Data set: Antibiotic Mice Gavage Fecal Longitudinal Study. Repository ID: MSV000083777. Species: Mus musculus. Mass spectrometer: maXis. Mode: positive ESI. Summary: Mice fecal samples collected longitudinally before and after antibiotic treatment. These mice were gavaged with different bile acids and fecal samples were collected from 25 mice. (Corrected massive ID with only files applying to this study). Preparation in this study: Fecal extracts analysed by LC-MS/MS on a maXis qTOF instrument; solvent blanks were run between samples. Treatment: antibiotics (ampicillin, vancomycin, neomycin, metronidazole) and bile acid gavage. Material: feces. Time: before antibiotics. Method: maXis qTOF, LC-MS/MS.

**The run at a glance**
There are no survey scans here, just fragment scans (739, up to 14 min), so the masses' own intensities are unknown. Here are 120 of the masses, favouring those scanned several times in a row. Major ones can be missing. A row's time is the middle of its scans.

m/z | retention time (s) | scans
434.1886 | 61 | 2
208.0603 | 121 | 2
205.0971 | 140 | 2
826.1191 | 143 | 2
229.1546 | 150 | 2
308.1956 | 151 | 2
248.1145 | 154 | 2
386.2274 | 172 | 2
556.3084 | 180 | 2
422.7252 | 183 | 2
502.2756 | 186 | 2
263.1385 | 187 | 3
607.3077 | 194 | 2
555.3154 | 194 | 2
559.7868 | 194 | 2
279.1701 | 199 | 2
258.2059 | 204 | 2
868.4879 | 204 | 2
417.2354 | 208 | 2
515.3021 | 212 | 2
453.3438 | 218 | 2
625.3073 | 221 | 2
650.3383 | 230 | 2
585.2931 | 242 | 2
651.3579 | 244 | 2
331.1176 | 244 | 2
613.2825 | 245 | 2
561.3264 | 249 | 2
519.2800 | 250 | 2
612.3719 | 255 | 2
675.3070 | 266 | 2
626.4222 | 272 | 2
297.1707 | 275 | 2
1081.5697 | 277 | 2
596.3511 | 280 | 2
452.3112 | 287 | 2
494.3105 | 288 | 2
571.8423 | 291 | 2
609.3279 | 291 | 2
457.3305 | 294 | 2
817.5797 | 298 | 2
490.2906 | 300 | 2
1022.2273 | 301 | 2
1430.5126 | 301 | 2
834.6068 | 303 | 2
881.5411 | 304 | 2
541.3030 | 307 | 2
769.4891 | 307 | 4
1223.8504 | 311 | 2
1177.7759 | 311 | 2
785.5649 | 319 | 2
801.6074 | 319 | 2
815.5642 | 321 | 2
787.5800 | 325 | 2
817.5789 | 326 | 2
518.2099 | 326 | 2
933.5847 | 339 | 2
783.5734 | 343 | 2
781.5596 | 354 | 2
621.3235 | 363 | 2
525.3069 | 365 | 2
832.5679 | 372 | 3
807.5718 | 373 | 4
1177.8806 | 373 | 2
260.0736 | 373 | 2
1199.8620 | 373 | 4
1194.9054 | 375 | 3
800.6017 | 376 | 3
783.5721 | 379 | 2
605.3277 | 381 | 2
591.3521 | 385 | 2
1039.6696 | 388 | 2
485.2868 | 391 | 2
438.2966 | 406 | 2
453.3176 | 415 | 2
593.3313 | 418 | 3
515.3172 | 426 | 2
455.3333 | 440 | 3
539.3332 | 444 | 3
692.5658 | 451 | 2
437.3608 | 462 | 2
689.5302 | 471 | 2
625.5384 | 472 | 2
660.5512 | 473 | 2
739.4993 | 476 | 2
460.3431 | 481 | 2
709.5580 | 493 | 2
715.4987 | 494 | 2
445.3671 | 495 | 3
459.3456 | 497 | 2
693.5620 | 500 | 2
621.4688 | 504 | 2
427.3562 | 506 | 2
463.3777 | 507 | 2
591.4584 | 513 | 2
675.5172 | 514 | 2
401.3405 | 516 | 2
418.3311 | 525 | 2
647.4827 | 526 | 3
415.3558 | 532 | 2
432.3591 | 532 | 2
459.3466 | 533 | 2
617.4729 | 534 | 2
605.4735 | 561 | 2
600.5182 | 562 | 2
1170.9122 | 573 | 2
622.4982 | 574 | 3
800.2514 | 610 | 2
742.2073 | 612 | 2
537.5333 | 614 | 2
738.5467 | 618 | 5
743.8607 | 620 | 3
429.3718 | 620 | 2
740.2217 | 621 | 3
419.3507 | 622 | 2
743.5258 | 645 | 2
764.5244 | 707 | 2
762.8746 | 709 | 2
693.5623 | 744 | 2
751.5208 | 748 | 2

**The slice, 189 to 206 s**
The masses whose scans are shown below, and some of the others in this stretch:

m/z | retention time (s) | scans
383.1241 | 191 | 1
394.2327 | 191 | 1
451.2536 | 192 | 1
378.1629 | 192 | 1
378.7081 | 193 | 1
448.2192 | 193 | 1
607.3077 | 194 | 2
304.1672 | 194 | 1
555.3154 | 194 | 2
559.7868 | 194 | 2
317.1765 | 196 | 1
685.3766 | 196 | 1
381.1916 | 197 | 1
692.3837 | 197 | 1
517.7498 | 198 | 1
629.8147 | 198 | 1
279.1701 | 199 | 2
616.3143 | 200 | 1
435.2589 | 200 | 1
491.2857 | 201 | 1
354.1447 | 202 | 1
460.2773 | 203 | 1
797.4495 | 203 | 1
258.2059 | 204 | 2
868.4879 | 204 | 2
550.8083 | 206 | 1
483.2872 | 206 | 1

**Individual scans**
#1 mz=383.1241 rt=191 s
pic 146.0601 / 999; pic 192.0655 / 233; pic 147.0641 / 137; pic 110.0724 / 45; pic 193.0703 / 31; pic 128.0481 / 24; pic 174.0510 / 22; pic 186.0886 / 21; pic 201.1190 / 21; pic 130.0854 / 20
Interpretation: The ion is C20H19N2O6+. (p = 0.98).
Assigned peaks:
  192.0655 C10H10NO3+
  146.0601 C9H8NO+

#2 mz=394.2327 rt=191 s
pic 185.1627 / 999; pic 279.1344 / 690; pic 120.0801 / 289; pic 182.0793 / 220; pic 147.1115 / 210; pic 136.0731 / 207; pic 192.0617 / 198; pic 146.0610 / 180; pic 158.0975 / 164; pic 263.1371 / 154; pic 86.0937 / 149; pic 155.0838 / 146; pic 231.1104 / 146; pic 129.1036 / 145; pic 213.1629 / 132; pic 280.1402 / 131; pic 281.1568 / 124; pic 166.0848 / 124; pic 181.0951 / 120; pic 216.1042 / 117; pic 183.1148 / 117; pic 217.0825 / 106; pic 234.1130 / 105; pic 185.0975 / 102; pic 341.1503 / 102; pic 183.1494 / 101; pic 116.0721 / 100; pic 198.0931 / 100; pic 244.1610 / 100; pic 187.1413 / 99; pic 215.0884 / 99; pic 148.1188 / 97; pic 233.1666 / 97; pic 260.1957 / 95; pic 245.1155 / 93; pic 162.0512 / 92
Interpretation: Tentative composition C20H32N3O5+.

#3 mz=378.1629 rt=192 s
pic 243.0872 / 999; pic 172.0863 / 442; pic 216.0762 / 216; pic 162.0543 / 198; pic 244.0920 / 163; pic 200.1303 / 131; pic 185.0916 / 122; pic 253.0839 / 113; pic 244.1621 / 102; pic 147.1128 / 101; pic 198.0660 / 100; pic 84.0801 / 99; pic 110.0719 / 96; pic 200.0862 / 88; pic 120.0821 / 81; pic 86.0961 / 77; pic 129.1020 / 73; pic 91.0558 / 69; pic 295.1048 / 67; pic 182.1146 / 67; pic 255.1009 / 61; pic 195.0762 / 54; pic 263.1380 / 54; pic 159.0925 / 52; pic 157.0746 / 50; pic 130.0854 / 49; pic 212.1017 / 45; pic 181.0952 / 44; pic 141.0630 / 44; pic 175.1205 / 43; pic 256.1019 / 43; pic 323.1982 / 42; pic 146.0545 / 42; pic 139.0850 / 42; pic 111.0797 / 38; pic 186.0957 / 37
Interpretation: Fragments with one fitting formula: 172.0863 C10H10N3+, 147.1128 C6H15N2O2+, 86.0961 C5H12N+, 84.0801 C5H10N+. No confident formula. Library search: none.

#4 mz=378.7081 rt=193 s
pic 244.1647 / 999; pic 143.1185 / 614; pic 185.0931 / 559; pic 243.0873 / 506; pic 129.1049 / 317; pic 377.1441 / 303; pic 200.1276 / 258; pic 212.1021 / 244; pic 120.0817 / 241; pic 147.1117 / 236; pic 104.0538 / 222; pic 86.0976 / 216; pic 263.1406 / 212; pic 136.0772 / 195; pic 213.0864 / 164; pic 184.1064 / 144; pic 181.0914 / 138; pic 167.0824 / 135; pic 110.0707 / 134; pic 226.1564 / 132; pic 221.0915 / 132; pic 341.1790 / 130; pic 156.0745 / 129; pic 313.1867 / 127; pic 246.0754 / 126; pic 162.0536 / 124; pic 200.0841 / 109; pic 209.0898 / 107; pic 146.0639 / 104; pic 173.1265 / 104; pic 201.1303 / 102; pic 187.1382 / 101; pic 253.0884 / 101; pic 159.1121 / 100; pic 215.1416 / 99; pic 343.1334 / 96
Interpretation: Fragments with one fitting formula: 143.1185 C7H15N2O+, 110.0707 C5H8N3+. No confident formula. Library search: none.

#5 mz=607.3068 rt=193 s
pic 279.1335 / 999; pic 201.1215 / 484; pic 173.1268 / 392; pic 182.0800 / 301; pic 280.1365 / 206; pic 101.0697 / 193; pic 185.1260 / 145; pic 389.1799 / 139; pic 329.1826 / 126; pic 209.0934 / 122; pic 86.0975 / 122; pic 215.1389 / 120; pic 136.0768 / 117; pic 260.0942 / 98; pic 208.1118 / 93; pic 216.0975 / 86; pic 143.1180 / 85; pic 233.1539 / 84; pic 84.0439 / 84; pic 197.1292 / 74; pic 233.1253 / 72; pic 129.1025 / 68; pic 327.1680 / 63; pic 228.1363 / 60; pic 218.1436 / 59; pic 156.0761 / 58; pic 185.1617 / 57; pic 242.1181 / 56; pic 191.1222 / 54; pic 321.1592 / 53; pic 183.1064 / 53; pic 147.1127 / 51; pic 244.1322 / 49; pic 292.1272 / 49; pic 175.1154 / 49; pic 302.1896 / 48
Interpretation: Tentative composition C28H43N6O9+. (p = 0.80).
Assigned peaks:
  329.1826 C14H25N4O5+
  321.1592 C20H21N2O2+
  302.1896 C22H24N+
  279.1335 C14H19N2O4+
  244.1322 C15H18NO2+
  242.1181 C15H16NO2+
  233.1539 C15H21O2+
  216.0975 C8H14N3O4+
  215.1389 C10H19N2O3+
  208.1118 C15H14N+
  197.1292 C10H17N2O2+
  182.0800 C7H10N4O2+•
  156.0761 C6H10N3O2+
  147.1127 C6H15N2O2+
  143.1180 C7H15N2O+
  129.1025 C6H13N2O+
  84.0439 C4H6NO+
Ranked candidates for C28H42N6O9 [M+H]+:
  CC(C)CC(NC(=O)C(N)CO)C(=O)NC(CCC(N)=O)C(=O)N1CCCC1C(=O)NC(Cc1ccc(O)cc1)C(=O)O (in silico), p=0.10
  something else, p=0.90

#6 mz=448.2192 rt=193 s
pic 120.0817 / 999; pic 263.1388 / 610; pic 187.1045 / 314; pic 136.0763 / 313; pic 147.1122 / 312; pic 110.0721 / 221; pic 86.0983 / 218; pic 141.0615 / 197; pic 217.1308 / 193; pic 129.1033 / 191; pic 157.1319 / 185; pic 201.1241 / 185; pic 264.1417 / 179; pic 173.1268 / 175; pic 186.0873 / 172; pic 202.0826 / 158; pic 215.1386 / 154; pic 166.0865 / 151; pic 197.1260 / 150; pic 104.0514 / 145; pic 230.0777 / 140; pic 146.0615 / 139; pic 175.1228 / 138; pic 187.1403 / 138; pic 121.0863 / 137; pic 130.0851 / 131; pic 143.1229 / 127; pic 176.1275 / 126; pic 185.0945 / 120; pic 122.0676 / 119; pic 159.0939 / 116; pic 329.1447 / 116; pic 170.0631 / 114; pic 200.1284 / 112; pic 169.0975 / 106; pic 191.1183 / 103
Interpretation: Fragments with one fitting formula: 147.1122 C6H15N2O2+, 136.0763 C8H10NO+. No confident formula. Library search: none.

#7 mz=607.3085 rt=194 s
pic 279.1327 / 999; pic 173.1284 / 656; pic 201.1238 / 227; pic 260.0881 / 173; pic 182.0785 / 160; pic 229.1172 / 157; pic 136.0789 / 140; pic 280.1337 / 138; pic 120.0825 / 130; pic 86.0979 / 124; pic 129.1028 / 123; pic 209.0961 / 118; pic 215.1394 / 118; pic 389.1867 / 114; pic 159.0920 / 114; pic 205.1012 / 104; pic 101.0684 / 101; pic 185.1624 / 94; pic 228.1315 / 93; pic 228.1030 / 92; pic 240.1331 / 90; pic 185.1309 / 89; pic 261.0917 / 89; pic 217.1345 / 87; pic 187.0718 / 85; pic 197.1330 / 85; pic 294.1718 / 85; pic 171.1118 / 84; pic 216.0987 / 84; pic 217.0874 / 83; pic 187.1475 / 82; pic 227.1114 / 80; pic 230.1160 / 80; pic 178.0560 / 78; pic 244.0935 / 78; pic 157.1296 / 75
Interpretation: Tentative composition C28H43N6O9+. A better scan would help confirm this. (p = 0.79).
Assigned peaks:
  294.1718 C17H20N5+
  260.0881 C9H14N3O6+
  244.0935 C9H14N3O5+
  229.1172 C10H17N2O4+
  217.1345 C13H17N2O+
  215.1394 C10H19N2O3+
  209.0961 C15H13O+
  205.1012 C16H13+
  201.1238 C9H17N2O3+
  197.1330 C15H17+
  187.1475 C14H19+
  173.1284 C8H17N2O2+
  171.1118 C8H15N2O2+
  159.0920 C10H11N2+
  129.1028 C6H13N2O+

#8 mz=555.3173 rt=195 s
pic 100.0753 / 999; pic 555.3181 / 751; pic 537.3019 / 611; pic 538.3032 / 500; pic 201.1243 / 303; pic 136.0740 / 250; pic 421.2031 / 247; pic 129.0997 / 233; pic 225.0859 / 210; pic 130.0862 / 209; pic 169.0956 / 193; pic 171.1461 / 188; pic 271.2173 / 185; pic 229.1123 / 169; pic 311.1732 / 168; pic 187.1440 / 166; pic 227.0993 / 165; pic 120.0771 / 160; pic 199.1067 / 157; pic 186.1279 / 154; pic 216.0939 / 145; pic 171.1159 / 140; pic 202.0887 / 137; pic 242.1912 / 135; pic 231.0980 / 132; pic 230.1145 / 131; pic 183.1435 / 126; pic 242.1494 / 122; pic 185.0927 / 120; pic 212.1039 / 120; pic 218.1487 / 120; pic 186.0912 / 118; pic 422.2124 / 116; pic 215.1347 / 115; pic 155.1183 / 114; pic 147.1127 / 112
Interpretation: Fragments with one fitting formula: 171.1159 C13H15+, 155.1183 C8H15N2O+, 147.1127 C6H15N2O2+, 130.0862 C6H12NO2+. No confident formula. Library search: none.

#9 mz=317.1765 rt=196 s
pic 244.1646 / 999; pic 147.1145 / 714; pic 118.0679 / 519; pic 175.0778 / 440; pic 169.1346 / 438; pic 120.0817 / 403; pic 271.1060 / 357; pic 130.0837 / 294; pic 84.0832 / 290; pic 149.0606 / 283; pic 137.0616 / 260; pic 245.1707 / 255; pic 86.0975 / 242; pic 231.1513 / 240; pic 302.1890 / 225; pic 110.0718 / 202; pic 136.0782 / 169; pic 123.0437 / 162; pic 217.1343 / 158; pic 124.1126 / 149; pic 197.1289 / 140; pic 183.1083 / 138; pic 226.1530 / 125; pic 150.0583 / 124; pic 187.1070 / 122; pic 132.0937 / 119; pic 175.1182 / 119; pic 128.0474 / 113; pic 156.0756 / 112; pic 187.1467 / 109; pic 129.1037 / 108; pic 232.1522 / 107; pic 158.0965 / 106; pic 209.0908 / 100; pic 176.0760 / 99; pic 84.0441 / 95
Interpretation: Fragments with one fitting formula: 158.0965 C11H12N+, 124.1126 C8H14N+, 84.0441 C4H6NO+. No confident formula. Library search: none.

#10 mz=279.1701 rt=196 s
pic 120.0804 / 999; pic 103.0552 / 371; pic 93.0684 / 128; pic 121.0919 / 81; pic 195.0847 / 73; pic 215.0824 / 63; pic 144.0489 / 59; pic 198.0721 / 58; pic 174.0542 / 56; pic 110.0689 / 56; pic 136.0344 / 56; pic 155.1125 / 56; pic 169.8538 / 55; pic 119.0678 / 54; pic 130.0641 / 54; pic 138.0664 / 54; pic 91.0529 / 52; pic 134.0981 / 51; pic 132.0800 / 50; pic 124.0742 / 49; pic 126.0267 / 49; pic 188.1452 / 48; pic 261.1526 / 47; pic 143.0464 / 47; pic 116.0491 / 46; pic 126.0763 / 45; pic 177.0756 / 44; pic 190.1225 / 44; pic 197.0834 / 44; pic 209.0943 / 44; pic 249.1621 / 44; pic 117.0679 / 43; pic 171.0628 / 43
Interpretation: C15H23N2O3+; most likely C15H22N2O3 as [M+H]+. No structure assigned. (p = 0.92). Class: Carboxylic acids and derivatives.
Assigned peaks:
  190.1225 C12H16NO+
  132.0800 C9H10N+
  130.0641 C9H8N+
  120.0804 C8H10N+
  116.0491 C8H6N+

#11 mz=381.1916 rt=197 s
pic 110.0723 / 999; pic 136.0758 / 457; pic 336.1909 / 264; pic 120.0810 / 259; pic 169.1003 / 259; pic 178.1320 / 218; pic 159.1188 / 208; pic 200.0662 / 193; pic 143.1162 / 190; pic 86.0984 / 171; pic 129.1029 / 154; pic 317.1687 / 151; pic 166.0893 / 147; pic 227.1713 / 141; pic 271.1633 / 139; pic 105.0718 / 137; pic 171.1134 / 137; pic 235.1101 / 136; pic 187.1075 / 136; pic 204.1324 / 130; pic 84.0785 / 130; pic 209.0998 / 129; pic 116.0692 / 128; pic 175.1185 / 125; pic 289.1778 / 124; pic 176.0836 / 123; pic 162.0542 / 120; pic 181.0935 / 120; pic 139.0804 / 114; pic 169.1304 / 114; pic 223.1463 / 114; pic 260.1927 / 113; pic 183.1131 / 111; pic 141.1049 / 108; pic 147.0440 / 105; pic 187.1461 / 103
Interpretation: Fragments with one fitting formula: 169.1003 C13H13+, 136.0758 C8H10NO+, 129.1029 C6H13N2O+, 120.0810 C8H10N+. No confident formula. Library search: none.

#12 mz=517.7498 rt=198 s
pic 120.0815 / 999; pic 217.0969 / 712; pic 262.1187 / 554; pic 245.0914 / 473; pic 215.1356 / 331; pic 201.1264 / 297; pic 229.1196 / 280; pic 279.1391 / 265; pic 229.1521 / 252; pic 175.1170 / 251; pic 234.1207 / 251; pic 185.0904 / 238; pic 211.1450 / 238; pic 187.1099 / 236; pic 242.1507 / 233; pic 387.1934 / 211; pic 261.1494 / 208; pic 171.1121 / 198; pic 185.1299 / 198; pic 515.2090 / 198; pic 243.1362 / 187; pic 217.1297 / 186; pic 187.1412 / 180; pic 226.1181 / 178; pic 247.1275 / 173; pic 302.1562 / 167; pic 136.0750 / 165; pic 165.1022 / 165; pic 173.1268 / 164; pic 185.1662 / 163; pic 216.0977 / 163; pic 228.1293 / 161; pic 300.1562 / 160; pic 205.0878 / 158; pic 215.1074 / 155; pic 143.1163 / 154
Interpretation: Fragments with one fitting formula: 165.1022 C9H13N2O+, 120.0815 C8H10N+. No confident formula. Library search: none.

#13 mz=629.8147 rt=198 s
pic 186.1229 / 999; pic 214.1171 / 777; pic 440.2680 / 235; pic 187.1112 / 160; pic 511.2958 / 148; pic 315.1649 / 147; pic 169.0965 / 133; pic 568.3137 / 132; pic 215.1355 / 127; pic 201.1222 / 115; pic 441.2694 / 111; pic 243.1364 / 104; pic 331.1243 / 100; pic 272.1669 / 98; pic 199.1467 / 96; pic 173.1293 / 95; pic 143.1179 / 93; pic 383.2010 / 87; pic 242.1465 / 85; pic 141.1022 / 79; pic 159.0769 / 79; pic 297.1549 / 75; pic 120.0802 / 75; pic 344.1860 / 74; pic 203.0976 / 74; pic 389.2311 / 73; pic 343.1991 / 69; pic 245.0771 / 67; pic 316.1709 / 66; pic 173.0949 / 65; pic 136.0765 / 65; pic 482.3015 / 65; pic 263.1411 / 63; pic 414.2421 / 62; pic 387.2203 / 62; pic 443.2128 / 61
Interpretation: Fragments with one fitting formula: 143.1179 C7H15N2O+, 141.1022 C7H13N2O+, 120.0802 C8H10N+. No confident formula. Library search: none.

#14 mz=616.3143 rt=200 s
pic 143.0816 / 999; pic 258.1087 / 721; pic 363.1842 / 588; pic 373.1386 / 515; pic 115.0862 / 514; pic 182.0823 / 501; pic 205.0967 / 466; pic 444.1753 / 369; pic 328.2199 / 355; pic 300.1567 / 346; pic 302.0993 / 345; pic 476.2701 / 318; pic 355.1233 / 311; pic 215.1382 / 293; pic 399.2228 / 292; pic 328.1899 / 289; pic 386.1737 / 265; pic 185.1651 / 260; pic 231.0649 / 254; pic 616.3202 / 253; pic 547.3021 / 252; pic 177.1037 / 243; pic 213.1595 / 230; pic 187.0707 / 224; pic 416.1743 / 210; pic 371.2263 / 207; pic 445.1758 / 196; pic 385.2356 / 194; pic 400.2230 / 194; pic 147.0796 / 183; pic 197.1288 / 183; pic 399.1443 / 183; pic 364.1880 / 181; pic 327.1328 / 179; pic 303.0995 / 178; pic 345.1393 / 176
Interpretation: Fragments with one fitting formula: 143.0816 C6H11N2O2+, 115.0862 C5H11N2O+. No confident formula. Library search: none.

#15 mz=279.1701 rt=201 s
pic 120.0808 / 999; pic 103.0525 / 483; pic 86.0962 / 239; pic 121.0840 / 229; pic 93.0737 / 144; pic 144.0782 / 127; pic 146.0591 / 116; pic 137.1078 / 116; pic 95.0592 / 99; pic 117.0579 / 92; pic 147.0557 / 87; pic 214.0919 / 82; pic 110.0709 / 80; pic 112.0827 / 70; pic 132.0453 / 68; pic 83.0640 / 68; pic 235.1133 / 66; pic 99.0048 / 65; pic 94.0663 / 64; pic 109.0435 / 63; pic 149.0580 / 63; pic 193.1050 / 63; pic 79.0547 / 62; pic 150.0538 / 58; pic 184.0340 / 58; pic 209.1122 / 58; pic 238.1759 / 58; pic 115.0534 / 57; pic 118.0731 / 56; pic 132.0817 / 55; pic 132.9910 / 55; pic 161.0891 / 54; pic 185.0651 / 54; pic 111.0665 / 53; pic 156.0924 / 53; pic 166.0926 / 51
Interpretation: C15H23N2O3+; most likely C15H22N2O3 as [M+H]+. No structure assigned. (p = 0.93). Class: Carboxylic acids and derivatives.
Assigned peaks:
  147.0557 C8H7N2O+
  146.0591 C9H8NO+
  137.1078 C8H13N2+
  120.0808 C8H10N+
  115.0534 C9H7+
  86.0962 C5H12N+
  79.0547 C6H7+

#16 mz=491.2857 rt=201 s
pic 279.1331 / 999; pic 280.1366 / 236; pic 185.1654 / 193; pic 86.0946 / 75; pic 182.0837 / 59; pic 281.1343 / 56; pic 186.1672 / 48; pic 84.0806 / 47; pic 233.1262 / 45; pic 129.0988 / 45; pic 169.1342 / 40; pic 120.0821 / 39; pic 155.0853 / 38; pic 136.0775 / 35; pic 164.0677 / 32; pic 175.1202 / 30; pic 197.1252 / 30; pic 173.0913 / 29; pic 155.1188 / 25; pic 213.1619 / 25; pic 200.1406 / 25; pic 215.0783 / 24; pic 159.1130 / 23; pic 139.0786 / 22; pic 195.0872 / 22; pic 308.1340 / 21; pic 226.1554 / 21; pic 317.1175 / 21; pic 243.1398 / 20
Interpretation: C25H39N4O6+; most likely C25H38N4O6 as [M+H]+. No structure assigned. (p = 0.94).
Assigned peaks:
  279.1331 C14H19N2O4+
  185.1654 C10H21N2O+
  84.0806 C5H10N+
Ranked candidates for C25H38N4O6 [M+H]+:
  CCC(C)C(NC(=O)C(N)C(C)C)C(=O)N1CCCC1C(=O)NC(Cc1ccc(O)cc1)C(=O)O (in silico), p=0.05
  CC(C)CC(N)C(=O)NC(C(=O)N1CCCC1C(=O)NC(Cc1ccc(O)cc1)C(=O)O)C(C)C (in silico), p=0.03
  CCC(C)C(N)C(=O)NC(C(=O)N1CCCC1C(=O)NC(Cc1ccc(O)cc1)C(=O)O)C(C)C (in silico), p=0.03
  CC(C)CC(NC(=O)C(N)C(C)C)C(=O)N1CCCC1C(=O)NC(Cc1ccc(O)cc1)C(=O)O (in silico), p=0.03
  something else, p=0.86

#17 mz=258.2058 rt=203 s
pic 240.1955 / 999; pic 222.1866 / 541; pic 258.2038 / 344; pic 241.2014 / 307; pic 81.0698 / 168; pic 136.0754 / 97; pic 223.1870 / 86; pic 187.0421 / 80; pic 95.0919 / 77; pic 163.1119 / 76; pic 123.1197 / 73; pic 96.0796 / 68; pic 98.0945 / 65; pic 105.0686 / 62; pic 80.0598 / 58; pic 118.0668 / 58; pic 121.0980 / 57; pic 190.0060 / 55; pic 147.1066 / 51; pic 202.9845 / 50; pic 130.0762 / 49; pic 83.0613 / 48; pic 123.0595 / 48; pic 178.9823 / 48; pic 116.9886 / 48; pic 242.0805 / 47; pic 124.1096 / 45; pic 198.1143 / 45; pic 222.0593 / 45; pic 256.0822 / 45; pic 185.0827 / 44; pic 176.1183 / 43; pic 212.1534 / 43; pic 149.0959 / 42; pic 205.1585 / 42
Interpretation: C14H28NO3+; most likely C14H27NO3 as [M+H]+. No structure assigned. (p = 0.78).
Assigned peaks:
  258.2038 C14H28NO3+ precursor
  240.1955 C14H26NO2+
  205.1585 C14H21O+
  163.1119 C11H15O+
  136.0754 C8H10NO+
  81.0698 C6H9+

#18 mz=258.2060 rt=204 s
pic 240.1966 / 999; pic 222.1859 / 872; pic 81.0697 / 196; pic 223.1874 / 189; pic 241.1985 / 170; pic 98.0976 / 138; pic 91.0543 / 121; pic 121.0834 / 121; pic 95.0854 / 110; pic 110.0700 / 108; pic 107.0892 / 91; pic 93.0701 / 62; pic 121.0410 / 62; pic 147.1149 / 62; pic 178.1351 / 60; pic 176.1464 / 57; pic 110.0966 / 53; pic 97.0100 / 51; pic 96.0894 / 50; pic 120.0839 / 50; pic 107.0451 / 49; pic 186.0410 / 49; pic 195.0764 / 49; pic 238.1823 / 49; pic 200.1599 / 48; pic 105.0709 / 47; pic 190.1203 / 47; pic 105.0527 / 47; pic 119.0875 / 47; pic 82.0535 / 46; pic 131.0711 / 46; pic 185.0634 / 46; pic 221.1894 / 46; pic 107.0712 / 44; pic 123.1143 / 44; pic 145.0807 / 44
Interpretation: The ion is C14H28NO3+. (p = 0.98).
Assigned peaks:
  240.1966 C14H26NO2+
  222.1859 C14H24NO+
  131.0711 C6H11O3+
  110.0966 C7H12N+
  95.0854 C7H11+
  93.0701 C7H9+
  91.0543 C7H7+
  81.0697 C6H9+

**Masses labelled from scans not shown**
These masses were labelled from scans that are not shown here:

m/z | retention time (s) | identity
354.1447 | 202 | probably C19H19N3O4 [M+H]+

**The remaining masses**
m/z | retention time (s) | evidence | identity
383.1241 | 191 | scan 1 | C20H19N2O6+
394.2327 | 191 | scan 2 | tentatively C20H32N3O5+
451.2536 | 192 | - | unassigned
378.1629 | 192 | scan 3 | unassigned
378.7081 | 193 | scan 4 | unassigned
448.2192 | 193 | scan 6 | unassigned
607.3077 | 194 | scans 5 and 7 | tentatively C28H43N6O9+
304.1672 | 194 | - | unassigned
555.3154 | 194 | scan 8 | unassigned
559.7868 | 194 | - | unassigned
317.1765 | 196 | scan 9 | unassigned
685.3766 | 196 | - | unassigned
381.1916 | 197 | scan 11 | unassigned
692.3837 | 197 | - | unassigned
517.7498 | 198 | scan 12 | unassigned
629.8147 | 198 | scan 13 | unassigned
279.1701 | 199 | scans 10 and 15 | probably C15H22N2O3 [M+H]+
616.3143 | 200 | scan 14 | unassigned
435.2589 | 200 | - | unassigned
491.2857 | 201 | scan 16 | probably C25H38N4O6 [M+H]+
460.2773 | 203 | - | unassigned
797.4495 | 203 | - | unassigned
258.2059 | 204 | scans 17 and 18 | probably C14H27NO3 [M+H]+
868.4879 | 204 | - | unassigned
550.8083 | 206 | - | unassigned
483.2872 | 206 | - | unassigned